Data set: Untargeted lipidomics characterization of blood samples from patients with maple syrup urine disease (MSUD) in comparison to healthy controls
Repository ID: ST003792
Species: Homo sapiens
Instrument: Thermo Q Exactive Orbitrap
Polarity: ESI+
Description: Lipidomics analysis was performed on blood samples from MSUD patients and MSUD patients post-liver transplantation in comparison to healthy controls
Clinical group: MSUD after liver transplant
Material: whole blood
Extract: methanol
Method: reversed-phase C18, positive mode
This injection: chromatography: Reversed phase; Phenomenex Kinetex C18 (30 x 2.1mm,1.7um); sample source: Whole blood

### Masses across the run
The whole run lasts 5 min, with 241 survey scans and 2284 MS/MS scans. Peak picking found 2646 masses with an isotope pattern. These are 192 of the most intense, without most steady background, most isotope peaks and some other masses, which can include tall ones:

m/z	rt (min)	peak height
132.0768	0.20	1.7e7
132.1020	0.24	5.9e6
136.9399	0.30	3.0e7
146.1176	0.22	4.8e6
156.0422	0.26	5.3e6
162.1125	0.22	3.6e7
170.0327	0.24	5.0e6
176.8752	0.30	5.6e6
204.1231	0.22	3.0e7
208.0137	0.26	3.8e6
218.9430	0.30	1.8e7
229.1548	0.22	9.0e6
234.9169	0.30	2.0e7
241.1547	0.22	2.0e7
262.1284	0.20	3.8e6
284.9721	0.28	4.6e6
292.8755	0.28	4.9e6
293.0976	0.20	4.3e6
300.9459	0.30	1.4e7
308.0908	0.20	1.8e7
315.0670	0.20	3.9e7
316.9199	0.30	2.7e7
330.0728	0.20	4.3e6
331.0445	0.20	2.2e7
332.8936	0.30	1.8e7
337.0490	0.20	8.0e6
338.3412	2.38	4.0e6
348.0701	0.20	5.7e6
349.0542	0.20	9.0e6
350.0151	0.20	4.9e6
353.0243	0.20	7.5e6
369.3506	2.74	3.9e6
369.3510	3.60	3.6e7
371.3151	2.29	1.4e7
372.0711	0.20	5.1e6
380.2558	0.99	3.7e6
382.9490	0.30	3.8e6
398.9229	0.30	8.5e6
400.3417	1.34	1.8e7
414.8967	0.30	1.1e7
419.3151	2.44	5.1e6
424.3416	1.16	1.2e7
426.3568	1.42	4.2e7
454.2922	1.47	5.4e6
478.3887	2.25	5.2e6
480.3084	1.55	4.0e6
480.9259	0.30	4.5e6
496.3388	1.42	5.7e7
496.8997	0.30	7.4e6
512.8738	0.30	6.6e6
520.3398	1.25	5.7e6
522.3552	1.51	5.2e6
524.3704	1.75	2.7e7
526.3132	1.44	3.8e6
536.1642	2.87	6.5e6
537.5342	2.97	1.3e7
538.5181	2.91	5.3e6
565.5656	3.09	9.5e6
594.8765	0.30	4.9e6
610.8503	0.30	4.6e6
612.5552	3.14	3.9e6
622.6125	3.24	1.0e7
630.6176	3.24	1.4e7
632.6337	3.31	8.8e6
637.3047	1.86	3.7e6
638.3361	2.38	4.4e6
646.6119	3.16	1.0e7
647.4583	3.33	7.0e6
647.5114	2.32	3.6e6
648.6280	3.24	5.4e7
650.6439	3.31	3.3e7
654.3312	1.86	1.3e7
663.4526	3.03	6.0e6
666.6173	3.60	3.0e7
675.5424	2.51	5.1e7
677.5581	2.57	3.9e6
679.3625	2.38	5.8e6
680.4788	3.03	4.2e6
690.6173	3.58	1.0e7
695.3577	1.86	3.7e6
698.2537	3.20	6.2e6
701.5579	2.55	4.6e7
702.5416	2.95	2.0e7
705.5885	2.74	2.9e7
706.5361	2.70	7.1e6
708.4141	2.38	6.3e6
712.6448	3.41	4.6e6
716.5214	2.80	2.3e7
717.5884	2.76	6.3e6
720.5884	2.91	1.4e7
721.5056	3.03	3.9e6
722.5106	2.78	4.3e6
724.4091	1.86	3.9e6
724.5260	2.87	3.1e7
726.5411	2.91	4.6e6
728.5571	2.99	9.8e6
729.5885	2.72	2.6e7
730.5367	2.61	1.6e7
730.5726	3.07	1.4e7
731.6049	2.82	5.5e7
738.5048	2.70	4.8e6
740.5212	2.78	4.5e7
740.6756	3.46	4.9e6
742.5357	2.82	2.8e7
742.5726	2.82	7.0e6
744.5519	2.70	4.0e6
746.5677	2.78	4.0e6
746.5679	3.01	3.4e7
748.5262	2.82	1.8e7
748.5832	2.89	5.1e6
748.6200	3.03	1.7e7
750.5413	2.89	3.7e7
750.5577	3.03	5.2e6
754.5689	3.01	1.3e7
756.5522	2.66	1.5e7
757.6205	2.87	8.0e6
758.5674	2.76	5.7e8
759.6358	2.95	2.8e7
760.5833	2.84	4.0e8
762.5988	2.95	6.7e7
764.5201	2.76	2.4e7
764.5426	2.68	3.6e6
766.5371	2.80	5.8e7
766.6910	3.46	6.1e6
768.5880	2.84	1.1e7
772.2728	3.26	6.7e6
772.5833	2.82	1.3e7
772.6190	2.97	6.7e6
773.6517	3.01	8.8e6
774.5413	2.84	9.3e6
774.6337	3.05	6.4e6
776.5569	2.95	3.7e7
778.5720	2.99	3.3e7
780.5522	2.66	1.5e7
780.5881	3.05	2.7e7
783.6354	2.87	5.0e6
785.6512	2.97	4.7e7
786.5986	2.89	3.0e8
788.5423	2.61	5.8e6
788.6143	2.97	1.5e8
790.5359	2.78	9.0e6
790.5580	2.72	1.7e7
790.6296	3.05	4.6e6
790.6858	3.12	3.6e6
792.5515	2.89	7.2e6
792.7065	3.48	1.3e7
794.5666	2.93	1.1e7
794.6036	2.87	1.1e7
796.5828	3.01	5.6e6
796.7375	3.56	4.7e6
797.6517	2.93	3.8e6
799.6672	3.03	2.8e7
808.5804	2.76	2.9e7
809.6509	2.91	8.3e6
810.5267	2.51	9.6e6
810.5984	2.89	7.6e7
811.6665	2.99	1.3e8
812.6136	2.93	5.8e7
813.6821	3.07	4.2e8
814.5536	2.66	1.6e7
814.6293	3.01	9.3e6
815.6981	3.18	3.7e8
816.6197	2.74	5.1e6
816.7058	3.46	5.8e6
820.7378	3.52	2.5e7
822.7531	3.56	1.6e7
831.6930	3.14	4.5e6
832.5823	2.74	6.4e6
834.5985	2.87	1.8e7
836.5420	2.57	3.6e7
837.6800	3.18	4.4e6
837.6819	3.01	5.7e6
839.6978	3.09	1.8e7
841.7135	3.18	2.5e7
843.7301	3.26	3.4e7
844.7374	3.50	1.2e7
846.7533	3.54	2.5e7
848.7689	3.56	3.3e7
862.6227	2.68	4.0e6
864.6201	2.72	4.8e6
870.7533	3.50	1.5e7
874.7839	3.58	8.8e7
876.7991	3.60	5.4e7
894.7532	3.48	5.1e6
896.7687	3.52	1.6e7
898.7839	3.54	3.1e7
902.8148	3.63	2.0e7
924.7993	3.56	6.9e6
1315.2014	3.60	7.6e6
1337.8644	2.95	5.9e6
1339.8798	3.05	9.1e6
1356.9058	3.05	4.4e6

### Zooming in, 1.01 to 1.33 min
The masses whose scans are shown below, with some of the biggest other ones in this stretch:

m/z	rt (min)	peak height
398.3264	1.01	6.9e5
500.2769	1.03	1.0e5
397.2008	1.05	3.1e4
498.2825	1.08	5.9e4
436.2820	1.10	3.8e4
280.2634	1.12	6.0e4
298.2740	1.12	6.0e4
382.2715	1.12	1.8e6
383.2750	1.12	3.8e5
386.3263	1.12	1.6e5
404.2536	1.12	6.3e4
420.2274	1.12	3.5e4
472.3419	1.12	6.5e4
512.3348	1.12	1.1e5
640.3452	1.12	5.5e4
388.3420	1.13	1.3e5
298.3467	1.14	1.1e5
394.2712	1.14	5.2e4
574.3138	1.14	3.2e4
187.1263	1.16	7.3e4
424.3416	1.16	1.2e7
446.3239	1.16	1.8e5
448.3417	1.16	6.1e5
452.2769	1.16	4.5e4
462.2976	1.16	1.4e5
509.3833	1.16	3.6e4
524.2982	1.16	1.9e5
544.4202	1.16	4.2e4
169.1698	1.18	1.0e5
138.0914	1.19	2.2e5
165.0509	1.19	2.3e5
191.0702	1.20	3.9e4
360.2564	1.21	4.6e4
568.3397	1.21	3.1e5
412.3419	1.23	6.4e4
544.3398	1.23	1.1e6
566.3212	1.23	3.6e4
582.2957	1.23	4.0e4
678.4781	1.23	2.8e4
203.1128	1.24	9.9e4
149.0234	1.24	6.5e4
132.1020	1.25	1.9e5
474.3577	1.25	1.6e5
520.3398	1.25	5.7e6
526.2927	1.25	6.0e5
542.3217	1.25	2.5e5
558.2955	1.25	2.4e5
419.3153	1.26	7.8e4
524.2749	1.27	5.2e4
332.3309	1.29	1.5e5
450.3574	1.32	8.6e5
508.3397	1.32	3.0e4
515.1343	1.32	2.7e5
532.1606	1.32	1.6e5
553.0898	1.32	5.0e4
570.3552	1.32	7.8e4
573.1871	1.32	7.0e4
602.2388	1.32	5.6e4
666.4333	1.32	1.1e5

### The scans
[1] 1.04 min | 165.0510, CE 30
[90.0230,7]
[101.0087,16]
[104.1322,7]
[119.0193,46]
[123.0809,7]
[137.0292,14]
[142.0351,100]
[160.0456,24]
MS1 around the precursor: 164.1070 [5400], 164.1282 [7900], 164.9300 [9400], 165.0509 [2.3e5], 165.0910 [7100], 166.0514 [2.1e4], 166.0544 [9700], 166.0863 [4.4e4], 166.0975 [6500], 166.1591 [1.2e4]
Probably not a sample metabolite as such: magnesium adduct ion, MgC6H9N2O2+.

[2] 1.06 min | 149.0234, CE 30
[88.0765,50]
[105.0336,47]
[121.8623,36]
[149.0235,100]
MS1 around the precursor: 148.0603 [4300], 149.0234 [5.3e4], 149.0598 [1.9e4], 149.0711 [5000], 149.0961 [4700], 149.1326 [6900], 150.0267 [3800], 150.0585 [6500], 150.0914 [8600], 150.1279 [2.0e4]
Tentative composition C8H5O3+. A better scan would help confirm this.

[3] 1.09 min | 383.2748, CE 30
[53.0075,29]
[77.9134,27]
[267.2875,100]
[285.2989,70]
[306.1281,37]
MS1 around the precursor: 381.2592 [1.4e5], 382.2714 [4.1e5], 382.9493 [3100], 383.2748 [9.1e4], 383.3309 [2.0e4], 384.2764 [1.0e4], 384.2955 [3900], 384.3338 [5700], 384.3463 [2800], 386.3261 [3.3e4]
Tentative composition C18H41NO5P+. The selected precursor is its M+1 isotope peak.

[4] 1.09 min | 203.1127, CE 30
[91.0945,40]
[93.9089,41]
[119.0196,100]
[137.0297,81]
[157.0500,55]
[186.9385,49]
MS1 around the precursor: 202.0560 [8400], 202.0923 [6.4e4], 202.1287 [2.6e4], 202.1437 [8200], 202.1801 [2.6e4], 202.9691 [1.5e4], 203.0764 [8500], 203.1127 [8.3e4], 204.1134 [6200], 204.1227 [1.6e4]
Probably not a sample metabolite as such: magnesium adduct ion, MgC8H19O4+. A better scan would help confirm this.

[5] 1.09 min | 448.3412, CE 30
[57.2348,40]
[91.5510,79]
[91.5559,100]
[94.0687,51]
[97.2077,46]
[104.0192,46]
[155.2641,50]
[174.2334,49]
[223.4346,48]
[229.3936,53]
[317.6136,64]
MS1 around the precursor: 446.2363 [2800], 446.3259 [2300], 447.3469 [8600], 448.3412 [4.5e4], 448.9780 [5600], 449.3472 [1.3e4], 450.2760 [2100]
Ion formula C27H46NO4+; adduct and structure open. A better scan would help confirm this. Some main peaks are unassigned, so the spectrum may be mixed.

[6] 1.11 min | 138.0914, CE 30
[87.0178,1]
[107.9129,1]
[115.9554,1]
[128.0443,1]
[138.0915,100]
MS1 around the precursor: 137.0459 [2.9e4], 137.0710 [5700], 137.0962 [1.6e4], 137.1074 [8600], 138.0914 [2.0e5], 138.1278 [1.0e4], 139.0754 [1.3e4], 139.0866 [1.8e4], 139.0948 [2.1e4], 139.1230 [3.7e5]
Tentative composition C8H12NO+.

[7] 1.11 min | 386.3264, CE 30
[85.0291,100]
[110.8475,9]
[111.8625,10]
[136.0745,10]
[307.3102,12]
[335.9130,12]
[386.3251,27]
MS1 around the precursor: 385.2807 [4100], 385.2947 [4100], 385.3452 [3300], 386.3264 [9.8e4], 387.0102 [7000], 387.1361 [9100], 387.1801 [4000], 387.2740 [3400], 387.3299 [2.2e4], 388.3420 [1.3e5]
Tentative composition C22H44NO4+.
Fragment ions: 386.3251 = C22H44NO4+ precursor | 85.0291 = C4H5O2+

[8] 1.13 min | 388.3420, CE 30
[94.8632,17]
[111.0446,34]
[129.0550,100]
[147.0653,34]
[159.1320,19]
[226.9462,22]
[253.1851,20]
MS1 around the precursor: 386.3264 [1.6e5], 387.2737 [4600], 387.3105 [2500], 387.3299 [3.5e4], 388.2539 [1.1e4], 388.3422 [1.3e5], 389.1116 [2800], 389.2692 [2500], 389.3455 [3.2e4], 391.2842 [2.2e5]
Likely Di(2-ethylhexyl) adipate, CCCCC(CC)COC(=O)CCCCC(=O)OCC(CC)CCCC (C22H42O4, [M+NH4]+). Class: Fatty Acyls.
Fragment ions: 147.0653 = C6H11O4+ | 129.0550 = C6H9O3+ | 111.0446 = C6H7O2+
Ranked candidates for C22H42O4 [M+NH4]+: Di(2-ethylhexyl) adipate, CCCCC(CC)COC(=O)CCCCC(=O)OCC(CC)CCCC (0.84) | something else (0.16)

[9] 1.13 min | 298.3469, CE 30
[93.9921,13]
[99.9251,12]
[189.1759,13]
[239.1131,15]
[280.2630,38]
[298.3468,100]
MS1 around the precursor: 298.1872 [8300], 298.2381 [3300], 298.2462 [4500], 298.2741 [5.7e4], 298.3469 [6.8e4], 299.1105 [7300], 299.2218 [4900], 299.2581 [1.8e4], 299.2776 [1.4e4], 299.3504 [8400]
Tentative composition C20H44N+. The spectrum may be mixed.

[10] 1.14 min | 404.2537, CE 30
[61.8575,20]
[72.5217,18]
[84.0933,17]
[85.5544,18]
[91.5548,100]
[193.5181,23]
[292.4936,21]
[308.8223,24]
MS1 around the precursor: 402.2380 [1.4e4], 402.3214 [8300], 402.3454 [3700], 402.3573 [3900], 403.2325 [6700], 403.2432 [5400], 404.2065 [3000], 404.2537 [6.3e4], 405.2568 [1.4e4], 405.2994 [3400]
Ion formula C18H40NNaO5P+; adduct and structure open. This ion alone may not settle the call. Some main peaks are unassigned, so the spectrum may be mixed.

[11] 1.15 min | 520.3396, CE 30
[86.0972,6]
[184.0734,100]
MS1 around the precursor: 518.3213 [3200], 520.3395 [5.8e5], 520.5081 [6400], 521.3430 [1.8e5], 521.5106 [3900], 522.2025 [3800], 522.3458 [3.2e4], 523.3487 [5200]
Likely the lipid LPC 18:2 (C26H50NO7P, [M+H]+).
Fragment ions: 184.0734 = C5H15NO4P+ | 86.0972 = C5H12N+

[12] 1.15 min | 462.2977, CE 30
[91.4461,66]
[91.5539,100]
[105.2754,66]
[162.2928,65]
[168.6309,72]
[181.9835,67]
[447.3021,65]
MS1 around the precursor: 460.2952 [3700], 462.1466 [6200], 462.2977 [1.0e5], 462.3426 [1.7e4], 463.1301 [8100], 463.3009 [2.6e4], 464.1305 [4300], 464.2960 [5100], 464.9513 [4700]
Ion formula C25H45KNO4+; adduct and structure open. This ion alone may not settle the call. Some main peaks are unassigned, so the spectrum may be mixed.

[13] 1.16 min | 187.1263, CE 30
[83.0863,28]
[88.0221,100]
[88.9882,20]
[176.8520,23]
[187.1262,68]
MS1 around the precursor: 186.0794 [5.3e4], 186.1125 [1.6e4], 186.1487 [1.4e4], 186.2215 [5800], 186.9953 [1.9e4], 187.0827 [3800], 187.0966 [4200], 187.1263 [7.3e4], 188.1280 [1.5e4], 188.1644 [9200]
Tentative composition C9H19N2S+.
Fragment ions: 187.1262 = C9H19N2S+ precursor | 88.0221 = C3H6NS+ loss of C6H13N | 83.0863 = C6H11+
Ranked candidates for C9H18N2S [M+H]+: 3-cyclohexyl-1,1-dimethylthiourea, CN(C)C(=S)NC1CCCCC1 (0.12) | something else (0.88)

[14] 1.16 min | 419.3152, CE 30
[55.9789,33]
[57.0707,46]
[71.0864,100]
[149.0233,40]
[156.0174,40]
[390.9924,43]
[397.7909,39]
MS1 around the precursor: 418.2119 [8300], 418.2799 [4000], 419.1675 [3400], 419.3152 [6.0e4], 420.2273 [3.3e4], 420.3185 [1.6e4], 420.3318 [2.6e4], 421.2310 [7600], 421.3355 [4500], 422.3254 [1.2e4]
Ion C26H43O4+, likely [M+H]+ of C26H42O4; structure open. Class: Benzene and substituted derivatives.
Fragment ions: 149.0233 = C8H5O3+ | 71.0864 = C5H11+ | 57.0707 = C4H9+

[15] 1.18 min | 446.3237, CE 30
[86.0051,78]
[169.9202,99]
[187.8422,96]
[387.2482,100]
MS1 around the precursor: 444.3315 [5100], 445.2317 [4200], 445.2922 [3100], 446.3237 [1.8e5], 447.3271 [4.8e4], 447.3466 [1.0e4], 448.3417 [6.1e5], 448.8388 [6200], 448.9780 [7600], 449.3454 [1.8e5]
Comes out with scan 12, and the two masses fit one molecule, C25H45NO4, as [M+K]+ there and [M+Na]+ here. So this ion is probably C25H45NNaO4+.

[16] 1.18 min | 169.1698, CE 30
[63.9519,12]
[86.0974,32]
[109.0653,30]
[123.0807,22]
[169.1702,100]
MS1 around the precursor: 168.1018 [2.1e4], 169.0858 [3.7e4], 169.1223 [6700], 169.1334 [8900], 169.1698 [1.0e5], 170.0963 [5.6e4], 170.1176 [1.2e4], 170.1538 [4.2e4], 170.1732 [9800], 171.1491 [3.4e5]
Ion C10H21N2+, likely [M+H]+ of C10H20N2; structure open.

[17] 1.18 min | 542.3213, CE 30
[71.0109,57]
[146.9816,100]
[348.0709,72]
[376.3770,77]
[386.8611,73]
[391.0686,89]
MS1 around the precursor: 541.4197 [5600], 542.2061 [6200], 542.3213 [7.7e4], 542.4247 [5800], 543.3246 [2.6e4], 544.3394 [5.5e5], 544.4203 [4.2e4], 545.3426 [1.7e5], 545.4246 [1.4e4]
Elutes with scan 11, and the two masses fit one molecule, C26H50NO7P, as [M+H]+ there and [M+Na]+ here. The ion is then C26H50NNaO7P+.

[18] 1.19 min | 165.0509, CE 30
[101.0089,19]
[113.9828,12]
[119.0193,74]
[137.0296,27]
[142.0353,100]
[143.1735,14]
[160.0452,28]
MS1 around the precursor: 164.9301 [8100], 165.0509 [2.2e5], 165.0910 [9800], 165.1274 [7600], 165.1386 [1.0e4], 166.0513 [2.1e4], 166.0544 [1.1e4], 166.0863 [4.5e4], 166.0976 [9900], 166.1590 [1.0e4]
Probably not a sample metabolite as such: magnesium adduct ion, MgC6H9N2O2+.

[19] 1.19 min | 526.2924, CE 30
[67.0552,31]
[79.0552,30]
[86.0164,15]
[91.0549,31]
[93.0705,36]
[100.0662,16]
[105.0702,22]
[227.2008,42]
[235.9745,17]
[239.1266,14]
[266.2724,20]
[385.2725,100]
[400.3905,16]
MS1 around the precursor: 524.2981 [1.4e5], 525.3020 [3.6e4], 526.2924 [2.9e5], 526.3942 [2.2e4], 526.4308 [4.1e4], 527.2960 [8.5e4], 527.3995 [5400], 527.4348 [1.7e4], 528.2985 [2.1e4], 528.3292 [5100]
LPE 22:6, C27H44NO7P, [M+H]+; lysophosphatidylethanolamine by its class-specific fragments.
Fragment ions: 227.2008 = C14H27O2+ | 105.0702 = C8H9+ | 93.0705 = C7H9+ | 91.0549 = C7H7+ | 79.0552 = C6H7+ | 67.0552 = C5H7+

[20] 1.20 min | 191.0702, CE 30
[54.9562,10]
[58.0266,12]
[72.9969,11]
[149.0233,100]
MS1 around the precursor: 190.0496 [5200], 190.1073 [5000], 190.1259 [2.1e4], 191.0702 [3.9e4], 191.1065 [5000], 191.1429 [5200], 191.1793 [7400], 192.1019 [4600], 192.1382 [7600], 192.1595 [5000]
Tentative composition C11H11O3+.
Fragment ions: 149.0233 = C8H5O3+ loss of C3H6

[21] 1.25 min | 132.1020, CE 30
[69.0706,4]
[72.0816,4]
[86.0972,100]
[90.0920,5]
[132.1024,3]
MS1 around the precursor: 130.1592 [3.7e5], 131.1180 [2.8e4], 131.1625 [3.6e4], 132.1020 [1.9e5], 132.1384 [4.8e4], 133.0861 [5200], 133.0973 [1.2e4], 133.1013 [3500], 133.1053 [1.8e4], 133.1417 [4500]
Ion C6H14NO2+, likely [M+H]+ of C6H13NO2; structure open.
Fragment ions: 132.1024 = C6H14NO2+ precursor | 90.0920 = C4H12NO+ loss of C2H2O | 86.0972 = C5H12N+ loss of CH2O2
Ranked candidates for C6H13NO2 [M+H]+: Leucine, CC(C)CC(N)C(=O)O (0.27) | Isoleucine, CCC(C)C(N)C(=O)O (0.15) | something else (0.58)

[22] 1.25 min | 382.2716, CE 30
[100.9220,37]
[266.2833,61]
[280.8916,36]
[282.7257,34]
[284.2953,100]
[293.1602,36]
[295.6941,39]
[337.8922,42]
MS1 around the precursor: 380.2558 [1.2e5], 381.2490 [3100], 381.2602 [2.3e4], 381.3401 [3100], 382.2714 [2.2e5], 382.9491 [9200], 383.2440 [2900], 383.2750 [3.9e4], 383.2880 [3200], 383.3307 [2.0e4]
Appears at about the same time as scan 10, and together they fit one molecule, C18H40NO5P, as [M+Na]+ there and [M+H]+ here. A weak lead: SPBP 18:0;O2, C18H40NO5P, [M+H]+. Some main peaks are unassigned, so the spectrum may be mixed.

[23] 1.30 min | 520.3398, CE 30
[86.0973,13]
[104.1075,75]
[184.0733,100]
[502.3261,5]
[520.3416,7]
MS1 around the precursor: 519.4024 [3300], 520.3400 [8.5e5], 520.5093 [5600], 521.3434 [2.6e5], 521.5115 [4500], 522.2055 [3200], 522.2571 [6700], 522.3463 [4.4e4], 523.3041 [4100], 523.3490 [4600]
Level 3: LPC 18:2 | C26H50NO7P | [M+H]+.
Fragment ions: 520.3416 = C26H51NO7P+ precursor | 184.0733 = C5H15NO4P+ | 104.1075 = C5H14NO+ | 86.0973 = C5H12N+

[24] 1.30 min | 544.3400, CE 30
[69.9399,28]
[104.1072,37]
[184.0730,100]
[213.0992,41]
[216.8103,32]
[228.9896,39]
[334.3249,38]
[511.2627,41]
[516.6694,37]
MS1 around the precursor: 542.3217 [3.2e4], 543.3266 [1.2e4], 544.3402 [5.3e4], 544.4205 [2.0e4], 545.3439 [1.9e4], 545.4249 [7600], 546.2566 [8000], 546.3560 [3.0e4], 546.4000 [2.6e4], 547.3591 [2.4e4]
[M+H]+ of LPC 20:4, C28H50NO7P (rule-based lipid annotation).
Fragment ions: 228.9896 = C8H6O6P+ | 104.1072 = C5H14NO+

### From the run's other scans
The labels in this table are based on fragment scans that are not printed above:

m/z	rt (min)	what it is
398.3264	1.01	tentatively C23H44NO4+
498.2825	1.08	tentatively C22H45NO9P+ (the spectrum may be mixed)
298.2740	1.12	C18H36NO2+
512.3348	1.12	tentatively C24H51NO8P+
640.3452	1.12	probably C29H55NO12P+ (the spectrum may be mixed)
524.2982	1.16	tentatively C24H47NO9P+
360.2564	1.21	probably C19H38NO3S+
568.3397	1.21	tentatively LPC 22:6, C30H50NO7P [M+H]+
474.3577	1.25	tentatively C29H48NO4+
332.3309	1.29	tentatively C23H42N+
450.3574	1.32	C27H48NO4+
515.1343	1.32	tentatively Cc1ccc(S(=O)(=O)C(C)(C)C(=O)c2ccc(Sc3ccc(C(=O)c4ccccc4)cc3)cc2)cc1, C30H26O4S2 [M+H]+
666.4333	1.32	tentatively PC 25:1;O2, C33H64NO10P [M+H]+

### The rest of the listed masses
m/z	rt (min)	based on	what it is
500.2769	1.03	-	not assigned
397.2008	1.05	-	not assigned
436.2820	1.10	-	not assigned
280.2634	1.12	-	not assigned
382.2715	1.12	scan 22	tentatively SPBP 18:0;O2, C18H40NO5P [M+H]+ (the spectrum may be mixed)
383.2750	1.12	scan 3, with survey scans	probably an isotope peak of 382.2715
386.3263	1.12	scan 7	tentatively C22H44NO4+
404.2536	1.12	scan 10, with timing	probably [M+Na]+ of the molecule that gives 382.2715 (tentatively SPBP 18:0;O2)
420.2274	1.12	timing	probably [M+K]+ of the molecule that gives 382.2715 (tentatively SPBP 18:0;O2)
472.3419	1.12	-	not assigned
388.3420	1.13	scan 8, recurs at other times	likely Di(2-ethylhexyl) adipate, C22H42O4 [M+NH4]+, usually a lab contaminant (perhaps background, or a peak's tail)
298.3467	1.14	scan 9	tentatively C20H44N+ (the spectrum may be mixed)
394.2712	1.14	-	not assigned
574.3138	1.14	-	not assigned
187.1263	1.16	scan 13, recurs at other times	tentatively C9H19N2S+ (perhaps background, or a peak's tail)
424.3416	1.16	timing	probably [M+H]+ of the molecule that gives 446.3239 (C25H45NO4)
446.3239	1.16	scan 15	probably C25H45NNaO4+ (the spectrum may be mixed), which with 424.3416 and 462.2976 fits [M+Na]+ of C25H45NO4
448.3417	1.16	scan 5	probably C27H46NO4+ (the spectrum may be mixed)
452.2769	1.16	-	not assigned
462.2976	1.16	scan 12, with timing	probably [M+K]+ of the molecule that gives 446.3239 (C25H45NO4)
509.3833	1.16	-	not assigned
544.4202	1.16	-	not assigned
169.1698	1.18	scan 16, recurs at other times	probably C10H20N2 [M+H]+ (perhaps background, or a peak's tail)
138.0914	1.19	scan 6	tentatively C8H12NO+
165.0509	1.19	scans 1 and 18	probably a magnesium adduct ion
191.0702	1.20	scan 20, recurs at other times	tentatively C11H11O3+ (perhaps background, or a peak's tail)
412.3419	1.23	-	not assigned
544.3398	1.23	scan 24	LPC 20:4, C28H50NO7P [M+H]+
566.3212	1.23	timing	probably [M+Na]+ of the molecule that gives 544.3398 (LPC 20:4)
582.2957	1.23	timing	probably [M+K]+ of the molecule that gives 544.3398 (LPC 20:4)
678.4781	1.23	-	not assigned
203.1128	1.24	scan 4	probably a magnesium adduct ion
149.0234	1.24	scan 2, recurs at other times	tentatively C8H5O3+ (perhaps background, or a peak's tail)
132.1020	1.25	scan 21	probably C6H13NO2 [M+H]+
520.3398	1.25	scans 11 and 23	likely LPC 18:2, C26H50NO7P [M+H]+
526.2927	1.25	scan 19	LPE 22:6, C27H44NO7P [M+H]+
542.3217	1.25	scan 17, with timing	probably [M+Na]+ of the molecule that gives 520.3398 (likely LPC 18:2)
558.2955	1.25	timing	probably [M+K]+ of the molecule that gives 520.3398 (likely LPC 18:2)
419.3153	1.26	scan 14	probably C26H42O4 [M+H]+
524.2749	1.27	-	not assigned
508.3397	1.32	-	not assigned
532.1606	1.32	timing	probably [M+NH4]+ of the molecule that gives 515.1343 (C30H26O4S2)
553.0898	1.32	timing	probably [M+K]+ of the molecule that gives 515.1343 (C30H26O4S2)
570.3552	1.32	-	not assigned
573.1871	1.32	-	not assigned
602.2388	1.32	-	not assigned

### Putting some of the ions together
- At 1.12 min, 3 masses probably come from one molecule, tentatively SPBP 18:0;O2 (C18H40NO5P): 382.2715 [M+H]+, 404.2536 [M+Na]+ and 420.2274 [M+K]+.
- At 1.16 min, 3 masses probably come from one molecule, C25H45NO4: 446.3239 [M+Na]+, 424.3416 [M+H]+ and 462.2976 [M+K]+.
- At 1.23 min, 3 masses probably come from one molecule, LPC 20:4 (C28H50NO7P): 544.3398 [M+H]+, 566.3212 [M+Na]+ and 582.2957 [M+K]+.
- At 1.25 min, 3 masses probably come from one molecule, likely LPC 18:2 (C26H50NO7P): 520.3398 [M+H]+, 542.3217 [M+Na]+ and 558.2955 [M+K]+.
- At 1.32 min, 3 masses probably come from one molecule, tentatively Cc1ccc(S(=O)(=O)C(C)(C)C(=O)c2ccc(Sc3ccc(C(=O)c4ccccc4)cc3)cc2)cc1 (C30H26O4S2): 515.1343 [M+H]+, 532.1606 [M+NH4]+ and 553.0898 [M+K]+.